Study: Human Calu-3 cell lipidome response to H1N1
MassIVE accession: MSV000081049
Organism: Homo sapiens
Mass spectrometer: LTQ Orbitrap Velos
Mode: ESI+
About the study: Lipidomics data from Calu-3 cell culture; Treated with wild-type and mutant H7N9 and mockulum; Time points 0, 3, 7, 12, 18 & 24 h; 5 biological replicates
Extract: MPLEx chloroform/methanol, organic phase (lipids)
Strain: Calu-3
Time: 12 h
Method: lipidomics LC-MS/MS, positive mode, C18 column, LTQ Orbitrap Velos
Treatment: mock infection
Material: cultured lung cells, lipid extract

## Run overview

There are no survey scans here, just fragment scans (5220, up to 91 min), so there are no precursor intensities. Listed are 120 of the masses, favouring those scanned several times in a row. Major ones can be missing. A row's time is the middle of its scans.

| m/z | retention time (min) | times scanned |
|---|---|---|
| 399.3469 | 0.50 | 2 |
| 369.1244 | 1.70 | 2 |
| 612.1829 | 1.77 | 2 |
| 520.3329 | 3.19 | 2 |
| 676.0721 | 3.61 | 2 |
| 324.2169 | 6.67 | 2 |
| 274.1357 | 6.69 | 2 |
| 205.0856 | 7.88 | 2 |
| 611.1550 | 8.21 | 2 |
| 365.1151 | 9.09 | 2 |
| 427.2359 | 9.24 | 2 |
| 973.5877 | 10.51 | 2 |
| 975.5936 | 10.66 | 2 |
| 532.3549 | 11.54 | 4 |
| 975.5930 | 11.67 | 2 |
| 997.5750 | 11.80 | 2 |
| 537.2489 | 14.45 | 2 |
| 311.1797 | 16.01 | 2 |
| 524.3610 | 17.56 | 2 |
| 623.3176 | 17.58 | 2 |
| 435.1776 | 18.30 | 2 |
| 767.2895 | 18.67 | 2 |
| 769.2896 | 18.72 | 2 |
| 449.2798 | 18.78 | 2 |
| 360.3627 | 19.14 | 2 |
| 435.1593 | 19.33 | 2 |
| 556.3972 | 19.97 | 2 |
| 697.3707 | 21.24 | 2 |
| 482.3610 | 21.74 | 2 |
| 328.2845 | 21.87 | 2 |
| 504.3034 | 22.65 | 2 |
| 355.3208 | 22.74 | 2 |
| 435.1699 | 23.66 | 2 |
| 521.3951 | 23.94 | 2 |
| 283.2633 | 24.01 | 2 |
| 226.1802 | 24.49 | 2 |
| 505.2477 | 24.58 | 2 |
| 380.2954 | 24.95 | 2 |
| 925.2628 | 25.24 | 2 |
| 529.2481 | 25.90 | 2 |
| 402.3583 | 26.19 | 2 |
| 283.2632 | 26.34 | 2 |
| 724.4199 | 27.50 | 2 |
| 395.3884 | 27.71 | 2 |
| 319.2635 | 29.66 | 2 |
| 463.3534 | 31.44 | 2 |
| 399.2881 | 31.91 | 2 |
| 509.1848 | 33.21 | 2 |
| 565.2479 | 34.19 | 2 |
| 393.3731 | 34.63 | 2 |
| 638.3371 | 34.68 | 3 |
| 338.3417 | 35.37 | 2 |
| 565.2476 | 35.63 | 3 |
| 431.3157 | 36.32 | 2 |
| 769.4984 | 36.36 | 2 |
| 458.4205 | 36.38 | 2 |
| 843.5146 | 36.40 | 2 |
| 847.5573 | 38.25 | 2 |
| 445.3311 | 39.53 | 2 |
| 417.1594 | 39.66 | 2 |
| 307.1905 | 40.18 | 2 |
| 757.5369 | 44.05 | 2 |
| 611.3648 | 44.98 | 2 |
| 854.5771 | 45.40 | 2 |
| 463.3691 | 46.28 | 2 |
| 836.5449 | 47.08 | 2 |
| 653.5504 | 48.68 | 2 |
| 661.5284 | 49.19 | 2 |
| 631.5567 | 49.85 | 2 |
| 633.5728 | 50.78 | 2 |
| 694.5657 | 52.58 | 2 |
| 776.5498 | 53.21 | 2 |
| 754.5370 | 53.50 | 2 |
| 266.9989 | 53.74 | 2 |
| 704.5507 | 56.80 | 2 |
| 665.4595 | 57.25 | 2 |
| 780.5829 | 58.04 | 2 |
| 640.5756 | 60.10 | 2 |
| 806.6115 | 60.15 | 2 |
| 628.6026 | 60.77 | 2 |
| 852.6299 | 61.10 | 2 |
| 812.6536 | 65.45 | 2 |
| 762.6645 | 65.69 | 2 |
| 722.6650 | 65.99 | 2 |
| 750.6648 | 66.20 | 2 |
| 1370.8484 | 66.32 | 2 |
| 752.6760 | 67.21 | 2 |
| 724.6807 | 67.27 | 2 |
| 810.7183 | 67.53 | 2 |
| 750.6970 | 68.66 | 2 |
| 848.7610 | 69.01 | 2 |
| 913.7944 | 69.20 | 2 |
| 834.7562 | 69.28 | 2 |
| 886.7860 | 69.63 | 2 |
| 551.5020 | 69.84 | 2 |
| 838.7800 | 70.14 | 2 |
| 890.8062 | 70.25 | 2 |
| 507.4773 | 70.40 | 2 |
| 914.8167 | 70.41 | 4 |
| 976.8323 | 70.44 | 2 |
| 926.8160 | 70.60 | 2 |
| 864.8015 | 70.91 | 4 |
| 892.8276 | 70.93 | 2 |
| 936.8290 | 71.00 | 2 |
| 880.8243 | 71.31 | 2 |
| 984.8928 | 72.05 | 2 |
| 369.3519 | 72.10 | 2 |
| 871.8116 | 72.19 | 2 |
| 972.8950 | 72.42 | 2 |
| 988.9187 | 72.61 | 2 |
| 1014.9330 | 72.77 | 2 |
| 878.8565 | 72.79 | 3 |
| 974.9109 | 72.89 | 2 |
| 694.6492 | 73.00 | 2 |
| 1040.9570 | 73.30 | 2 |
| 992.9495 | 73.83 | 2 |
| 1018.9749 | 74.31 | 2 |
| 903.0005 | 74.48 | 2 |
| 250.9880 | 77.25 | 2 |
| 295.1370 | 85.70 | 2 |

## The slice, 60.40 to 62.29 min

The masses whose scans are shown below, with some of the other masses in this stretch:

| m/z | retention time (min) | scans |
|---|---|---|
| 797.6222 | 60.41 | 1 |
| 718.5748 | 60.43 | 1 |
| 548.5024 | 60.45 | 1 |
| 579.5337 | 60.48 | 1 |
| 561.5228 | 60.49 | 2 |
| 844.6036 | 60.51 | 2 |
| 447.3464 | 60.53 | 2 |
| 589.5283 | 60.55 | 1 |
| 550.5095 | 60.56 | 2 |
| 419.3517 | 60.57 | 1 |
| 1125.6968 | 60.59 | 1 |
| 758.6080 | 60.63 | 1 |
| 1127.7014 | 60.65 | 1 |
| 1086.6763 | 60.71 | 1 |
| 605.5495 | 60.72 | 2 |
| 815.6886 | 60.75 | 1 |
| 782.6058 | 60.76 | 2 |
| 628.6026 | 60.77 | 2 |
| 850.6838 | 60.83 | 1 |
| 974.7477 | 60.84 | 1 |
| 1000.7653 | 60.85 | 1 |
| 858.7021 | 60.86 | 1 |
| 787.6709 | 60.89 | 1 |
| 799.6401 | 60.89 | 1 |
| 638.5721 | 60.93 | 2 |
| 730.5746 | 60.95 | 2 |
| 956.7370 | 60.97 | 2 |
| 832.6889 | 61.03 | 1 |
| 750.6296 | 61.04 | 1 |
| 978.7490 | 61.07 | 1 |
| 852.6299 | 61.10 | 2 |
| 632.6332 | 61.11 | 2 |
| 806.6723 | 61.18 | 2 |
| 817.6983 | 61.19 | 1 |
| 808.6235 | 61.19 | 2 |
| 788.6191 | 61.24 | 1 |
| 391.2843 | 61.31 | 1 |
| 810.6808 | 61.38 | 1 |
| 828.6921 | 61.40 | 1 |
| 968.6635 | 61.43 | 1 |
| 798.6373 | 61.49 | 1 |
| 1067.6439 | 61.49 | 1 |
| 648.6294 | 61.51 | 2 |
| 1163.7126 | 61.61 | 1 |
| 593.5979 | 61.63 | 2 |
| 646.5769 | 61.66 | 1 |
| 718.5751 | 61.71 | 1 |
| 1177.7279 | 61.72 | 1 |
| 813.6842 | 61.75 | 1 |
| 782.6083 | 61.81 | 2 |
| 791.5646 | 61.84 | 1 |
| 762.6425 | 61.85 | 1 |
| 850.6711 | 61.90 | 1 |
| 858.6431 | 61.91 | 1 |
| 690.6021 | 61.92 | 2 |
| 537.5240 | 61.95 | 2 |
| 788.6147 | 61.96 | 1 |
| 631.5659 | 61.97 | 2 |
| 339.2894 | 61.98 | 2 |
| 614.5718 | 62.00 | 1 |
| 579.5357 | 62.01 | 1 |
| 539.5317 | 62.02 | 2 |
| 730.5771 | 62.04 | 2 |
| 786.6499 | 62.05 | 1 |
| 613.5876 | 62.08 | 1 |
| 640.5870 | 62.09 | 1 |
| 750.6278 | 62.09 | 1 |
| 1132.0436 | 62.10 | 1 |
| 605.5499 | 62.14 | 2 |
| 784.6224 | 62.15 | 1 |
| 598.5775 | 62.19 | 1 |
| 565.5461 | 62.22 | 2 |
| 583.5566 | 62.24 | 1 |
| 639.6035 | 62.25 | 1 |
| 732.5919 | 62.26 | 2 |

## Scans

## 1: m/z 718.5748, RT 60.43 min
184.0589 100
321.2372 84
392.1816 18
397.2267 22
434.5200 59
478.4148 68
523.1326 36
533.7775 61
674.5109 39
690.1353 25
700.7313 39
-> Best ion formula, uncertain: C40H81NO7P+. A better scan would help confirm this.

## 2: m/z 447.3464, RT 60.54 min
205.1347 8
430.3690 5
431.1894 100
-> Best ion formula, uncertain: C28H47O4+.

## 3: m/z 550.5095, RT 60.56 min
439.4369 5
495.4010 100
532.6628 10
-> Best ion formula, uncertain: C35H66NO3+. What was isolated is the M+2 isotope of that ion.

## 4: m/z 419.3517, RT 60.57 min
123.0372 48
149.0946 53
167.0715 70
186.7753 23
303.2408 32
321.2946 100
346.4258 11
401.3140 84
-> Best ion formula, uncertain: C27H47O3+. A better scan would help confirm this.

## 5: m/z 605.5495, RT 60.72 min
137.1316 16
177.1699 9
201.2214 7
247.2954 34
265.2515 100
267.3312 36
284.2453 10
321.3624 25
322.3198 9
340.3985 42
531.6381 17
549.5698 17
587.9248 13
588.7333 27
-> Best ion formula, uncertain: C39H73O4+.

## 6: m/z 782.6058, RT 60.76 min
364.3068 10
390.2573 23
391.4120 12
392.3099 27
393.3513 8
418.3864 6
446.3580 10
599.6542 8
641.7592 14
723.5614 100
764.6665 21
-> Best ion formula, uncertain: C45H85NO7P+. A better scan would help confirm this.

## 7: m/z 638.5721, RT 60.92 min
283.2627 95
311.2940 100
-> Best ion formula, uncertain: C39H76NO5+.
Peak assignments:
311.2940 = C20H39O2+
283.2627 = C18H35O2+

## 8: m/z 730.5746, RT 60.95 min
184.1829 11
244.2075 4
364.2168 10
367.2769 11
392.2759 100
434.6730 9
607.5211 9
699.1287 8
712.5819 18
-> Best ion formula, uncertain: C41H81NO7P+.

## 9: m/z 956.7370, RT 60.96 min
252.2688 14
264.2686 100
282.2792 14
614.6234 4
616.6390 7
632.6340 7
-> Tentatively the lipid Hex2Cer 42:1;O2 (C54H103NO13, [M+H-H2O]+).
Peak assignments:
632.6340 = C42H82NO2+
616.6390 = C42H82NO+
614.6234 = C42H80NO+
282.2792 = C18H36NO+
264.2686 = C18H34N+
252.2688 = C17H34N+

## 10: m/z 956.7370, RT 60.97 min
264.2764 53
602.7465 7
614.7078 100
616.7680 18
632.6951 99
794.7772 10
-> Ion formula C54H102NO12+; adduct and structure open. A better scan would help confirm this.

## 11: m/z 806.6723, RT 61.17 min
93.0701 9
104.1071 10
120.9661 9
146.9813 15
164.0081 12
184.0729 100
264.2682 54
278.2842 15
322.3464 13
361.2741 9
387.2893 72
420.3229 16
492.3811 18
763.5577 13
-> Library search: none. No confident formula. Low-mass fragments fit 104.1071 C5H14NO+, 93.0701 C7H9+.

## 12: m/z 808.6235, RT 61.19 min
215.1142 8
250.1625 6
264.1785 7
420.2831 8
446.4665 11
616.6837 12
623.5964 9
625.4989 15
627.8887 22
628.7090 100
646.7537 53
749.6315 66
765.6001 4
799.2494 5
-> Best ion formula, uncertain: C47H87NO7P+. A better scan would help confirm this. Much of the strong signal is not assigned to this ion.

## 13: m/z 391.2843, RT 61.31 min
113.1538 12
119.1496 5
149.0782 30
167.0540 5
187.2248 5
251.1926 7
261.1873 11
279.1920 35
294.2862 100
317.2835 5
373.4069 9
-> Best ion formula, uncertain: C24H39O4+. A better scan would help confirm this. Much of the strong signal is not assigned to this ion.

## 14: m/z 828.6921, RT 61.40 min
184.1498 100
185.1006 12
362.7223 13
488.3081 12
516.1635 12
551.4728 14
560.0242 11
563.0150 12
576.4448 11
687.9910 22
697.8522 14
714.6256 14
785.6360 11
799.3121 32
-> Best ion formula, uncertain: C48H94NO9+. Another ion of the same compound would help confirm this. Much of the strong signal is not assigned to this ion.

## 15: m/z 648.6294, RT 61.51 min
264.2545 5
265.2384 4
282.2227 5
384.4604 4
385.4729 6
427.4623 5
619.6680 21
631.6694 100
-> Ion formula C42H82NO3+; adduct and structure open. A better scan would help confirm this. Much of the strong signal is not assigned to this ion.

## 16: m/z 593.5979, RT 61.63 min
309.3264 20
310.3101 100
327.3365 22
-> [M+H]+ of C38H76N2O2; a weak lead is CCCCCCCCCCCCCCCCCC(=O)NCCNC(=O)CCCCCCCCCCCCCCCCC or something close to it.
Structure candidates for C38H76N2O2 [M+H]+, most likely first:
CCCCCCCCCCCCCCCCCC(=O)NCCNC(=O)CCCCCCCCCCCCCCCCC: 48%
none of these: 52%
Peak assignments:
327.3365 = C20H43N2O+
310.3101 = C20H40NO+
309.3264 = C20H41N2+

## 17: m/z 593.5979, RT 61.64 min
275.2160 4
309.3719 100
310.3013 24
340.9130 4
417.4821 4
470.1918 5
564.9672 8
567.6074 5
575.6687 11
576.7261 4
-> Ion formula C38H77N2O2+; adduct and structure open. A better scan would help confirm this. Much of the strong signal is not assigned to this ion.

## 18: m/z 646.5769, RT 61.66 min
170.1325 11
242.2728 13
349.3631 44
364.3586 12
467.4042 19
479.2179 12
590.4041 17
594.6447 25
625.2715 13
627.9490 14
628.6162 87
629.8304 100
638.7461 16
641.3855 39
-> Best ion formula, uncertain: C41H76NO4+. Another ion of the same compound would help confirm this.

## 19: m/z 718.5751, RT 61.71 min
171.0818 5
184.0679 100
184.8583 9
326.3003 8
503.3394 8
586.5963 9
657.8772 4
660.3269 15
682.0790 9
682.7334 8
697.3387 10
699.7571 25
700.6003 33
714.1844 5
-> Best ion formula, uncertain: C40H81NO7P+.

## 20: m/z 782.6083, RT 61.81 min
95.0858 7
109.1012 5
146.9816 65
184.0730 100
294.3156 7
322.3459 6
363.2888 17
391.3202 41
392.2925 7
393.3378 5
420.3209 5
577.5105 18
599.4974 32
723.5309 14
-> Best ion formula, uncertain: C45H85NO7P+.
Peak assignments:
723.5309 = C42H76O7P+
393.3378 = C25H45O3+
392.2925 = C20H43NO4P+
391.3202 = C25H43O3+
363.2888 = C23H39O3+
322.3459 = C22H44N+
294.3156 = C20H40N+
184.0730 = C5H15NO4P+
109.1012 = C8H13+
95.0858 = C7H11+

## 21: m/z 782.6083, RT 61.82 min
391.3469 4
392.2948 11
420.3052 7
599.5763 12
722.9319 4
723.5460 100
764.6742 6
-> Best ion formula, uncertain: C45H85NO7P+. A better scan would help confirm this. Much of the strong signal is not assigned to this ion.

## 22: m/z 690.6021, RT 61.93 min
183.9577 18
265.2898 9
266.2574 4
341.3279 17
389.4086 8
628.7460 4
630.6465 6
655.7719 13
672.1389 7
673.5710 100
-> Ion formula C43H80NO5+; adduct and structure open. A better scan would help confirm this.

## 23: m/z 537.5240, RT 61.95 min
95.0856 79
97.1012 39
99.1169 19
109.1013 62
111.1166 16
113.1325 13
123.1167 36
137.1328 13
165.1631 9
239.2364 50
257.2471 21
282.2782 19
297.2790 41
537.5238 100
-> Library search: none. Formula candidates: C35H69O3+, score 0.78. If right, neutral C35H68O3, [M+H]+. If C35H69O3+: fragment formulas: 297.2790 C19H37O2+, 257.2471 C16H33O2+, 239.2364 C16H31O+, 165.1631 C12H21+, 137.1328 C10H17+, 123.1167 C9H15+, 113.1325 C8H17+, 111.1166 C8H15+, 109.1013 C8H13+, 99.1169 C7H15+, 97.1012 C7H13+, 95.0856 C7H11+.

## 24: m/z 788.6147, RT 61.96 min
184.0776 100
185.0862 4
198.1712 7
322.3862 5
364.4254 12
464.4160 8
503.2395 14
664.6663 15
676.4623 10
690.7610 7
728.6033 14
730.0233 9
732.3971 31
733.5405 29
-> Ion formula C44H87NO8P+; adduct and structure open.

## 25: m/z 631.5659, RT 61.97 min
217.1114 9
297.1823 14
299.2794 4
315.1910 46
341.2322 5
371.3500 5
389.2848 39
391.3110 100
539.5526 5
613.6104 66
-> Ion formula C41H75O4+; adduct and structure open. A better scan would help confirm this. Much of the strong signal is not assigned to this ion.

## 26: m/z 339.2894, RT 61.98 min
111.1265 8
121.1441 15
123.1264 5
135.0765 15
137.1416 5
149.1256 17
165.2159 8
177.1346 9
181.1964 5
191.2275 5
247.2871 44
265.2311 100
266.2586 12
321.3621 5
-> Ion formula C21H39O3+; adduct and structure open. A better scan would help confirm this. Much of the strong signal is not assigned to this ion.

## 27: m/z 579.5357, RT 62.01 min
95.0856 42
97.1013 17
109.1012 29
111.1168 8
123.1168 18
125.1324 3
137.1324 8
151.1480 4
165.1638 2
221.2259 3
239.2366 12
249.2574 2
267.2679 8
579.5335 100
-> Best ion formula, uncertain: C37H71O4+.
Peak assignments:
579.5335 = precursor
267.2679 = C18H35O+
249.2574 = C18H33+
239.2366 = C16H31O+
221.2259 = C16H29+
165.1638 = C12H21+
151.1480 = C11H19+
137.1324 = C10H17+
125.1324 = C9H17+
123.1168 = C9H15+
111.1168 = C8H15+
109.1012 = C8H13+
97.1013 = C7H13+
95.0856 = C7H11+

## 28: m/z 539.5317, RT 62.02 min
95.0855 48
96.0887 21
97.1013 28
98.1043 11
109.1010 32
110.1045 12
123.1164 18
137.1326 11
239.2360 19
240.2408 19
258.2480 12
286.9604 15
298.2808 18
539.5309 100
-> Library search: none. Formula candidates: C37H67N2+, score 0.10. Low-mass fragments fit 137.1326 C10H17+, 123.1164 C9H15+, 109.1010 C8H13+, 97.1013 C7H13+, 95.0855 C7H11+.

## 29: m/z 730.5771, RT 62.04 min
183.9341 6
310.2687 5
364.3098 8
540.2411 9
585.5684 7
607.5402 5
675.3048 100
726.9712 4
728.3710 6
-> Ion formula C41H81NO7P+; adduct and structure open. A better scan would help confirm this.

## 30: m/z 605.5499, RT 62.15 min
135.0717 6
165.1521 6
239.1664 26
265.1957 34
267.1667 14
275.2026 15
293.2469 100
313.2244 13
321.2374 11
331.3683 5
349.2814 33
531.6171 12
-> Best ion formula, uncertain: C39H73O4+.
Peak assignments:
293.2469 = C19H33O2+
265.1957 = C20H25+

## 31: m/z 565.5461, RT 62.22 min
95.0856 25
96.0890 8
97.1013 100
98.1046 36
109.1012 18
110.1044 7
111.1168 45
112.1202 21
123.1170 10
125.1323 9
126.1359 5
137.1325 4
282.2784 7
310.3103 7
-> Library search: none. No confident formula. Low-mass fragments fit 125.1323 C9H17+, 123.1170 C9H15+, 111.1168 C8H15+, 109.1012 C8H13+, 97.1013 C7H13+, 95.0856 C7H11+.

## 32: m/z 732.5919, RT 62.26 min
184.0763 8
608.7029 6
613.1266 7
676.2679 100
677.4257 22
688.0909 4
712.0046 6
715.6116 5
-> Best ion formula, uncertain: C41H83NO7P+.

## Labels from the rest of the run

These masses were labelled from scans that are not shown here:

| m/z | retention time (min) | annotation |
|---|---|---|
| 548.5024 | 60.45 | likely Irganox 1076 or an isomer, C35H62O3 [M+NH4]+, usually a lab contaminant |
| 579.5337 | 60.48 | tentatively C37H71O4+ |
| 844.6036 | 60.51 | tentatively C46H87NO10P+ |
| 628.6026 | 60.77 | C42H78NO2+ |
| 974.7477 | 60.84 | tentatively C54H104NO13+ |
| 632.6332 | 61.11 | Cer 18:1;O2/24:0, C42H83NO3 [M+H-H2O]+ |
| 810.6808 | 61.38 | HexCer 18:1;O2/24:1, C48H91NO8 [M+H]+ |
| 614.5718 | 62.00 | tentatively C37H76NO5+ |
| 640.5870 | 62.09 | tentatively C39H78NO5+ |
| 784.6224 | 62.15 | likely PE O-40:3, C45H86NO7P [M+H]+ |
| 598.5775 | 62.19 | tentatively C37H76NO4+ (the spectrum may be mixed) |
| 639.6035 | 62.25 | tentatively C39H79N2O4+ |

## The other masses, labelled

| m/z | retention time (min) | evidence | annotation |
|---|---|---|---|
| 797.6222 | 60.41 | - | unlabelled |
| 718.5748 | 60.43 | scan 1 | tentatively C40H81NO7P+ |
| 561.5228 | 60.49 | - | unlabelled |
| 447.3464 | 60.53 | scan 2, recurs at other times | tentatively C28H47O4+ (perhaps background, or a peak's tail) |
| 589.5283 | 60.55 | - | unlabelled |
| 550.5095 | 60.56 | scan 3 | perhaps an isotope peak of C35H66NO3+ |
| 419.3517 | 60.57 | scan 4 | tentatively C27H47O3+ |
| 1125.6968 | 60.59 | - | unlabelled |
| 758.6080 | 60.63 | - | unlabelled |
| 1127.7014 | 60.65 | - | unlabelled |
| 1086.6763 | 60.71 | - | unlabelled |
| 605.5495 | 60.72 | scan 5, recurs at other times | tentatively C39H73O4+ (perhaps background, or a peak's tail) |
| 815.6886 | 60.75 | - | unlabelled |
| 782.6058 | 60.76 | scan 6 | tentatively C45H85NO7P+ |
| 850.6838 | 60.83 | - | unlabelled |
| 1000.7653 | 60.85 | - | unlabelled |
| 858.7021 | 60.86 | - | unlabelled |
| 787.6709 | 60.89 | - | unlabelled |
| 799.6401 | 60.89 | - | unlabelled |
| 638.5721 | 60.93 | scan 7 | tentatively C39H76NO5+ |
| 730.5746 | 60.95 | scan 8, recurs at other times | tentatively C41H81NO7P+ (perhaps background, or a peak's tail) |
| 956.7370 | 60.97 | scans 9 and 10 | tentatively Hex2Cer 42:1;O2, C54H103NO13 [M+H-H2O]+ |
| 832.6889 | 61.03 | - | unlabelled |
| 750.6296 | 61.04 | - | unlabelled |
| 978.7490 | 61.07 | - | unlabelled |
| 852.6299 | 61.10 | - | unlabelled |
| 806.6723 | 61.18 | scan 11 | unlabelled |
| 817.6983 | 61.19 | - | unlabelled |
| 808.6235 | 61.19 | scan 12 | tentatively C47H87NO7P+ (the spectrum may be mixed) |
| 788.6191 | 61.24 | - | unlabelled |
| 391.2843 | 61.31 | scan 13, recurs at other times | tentatively C24H39O4+ (the spectrum may be mixed) (perhaps background, or a peak's tail) |
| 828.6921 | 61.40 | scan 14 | tentatively C48H94NO9+ (the spectrum may be mixed) |
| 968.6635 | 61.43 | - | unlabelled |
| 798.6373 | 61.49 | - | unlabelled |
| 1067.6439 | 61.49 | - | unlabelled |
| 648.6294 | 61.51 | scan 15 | probably C42H82NO3+ (the spectrum may be mixed) |
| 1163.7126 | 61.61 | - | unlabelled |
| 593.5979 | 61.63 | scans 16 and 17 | tentatively CCCCCCCCCCCCCCCCCC(=O)NCCNC(=O)CCCCCCCCCCCCCCCCC or an isomer, C38H76N2O2 [M+H]+, usually a lab contaminant |
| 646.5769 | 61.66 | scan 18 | tentatively C41H76NO4+ |
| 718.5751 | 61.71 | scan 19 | tentatively C40H81NO7P+ |
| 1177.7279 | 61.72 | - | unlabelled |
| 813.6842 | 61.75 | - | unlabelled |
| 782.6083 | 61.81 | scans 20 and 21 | tentatively C45H85NO7P+ |
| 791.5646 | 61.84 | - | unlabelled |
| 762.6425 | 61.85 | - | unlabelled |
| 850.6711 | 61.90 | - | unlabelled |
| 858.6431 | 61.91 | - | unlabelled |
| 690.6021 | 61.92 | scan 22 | probably C43H80NO5+ |
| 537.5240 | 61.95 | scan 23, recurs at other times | unlabelled (perhaps background, or a peak's tail) |
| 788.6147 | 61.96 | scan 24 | probably C44H87NO8P+ |
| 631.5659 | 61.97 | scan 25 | probably C41H75O4+ (the spectrum may be mixed) |
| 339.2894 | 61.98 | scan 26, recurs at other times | probably C21H39O3+ (the spectrum may be mixed) (perhaps background, or a peak's tail) |
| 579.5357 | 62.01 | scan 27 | tentatively C37H71O4+ |
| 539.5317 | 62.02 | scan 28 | unlabelled |
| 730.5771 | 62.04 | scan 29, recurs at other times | probably C41H81NO7P+ (perhaps background, or a peak's tail) |
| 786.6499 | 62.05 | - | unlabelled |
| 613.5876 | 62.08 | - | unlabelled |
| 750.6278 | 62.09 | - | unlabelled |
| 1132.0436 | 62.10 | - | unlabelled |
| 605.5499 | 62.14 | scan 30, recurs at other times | tentatively C39H73O4+ (perhaps background, or a peak's tail) |
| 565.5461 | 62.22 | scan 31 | unlabelled |
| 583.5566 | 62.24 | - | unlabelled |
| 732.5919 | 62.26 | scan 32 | tentatively C41H83NO7P+ |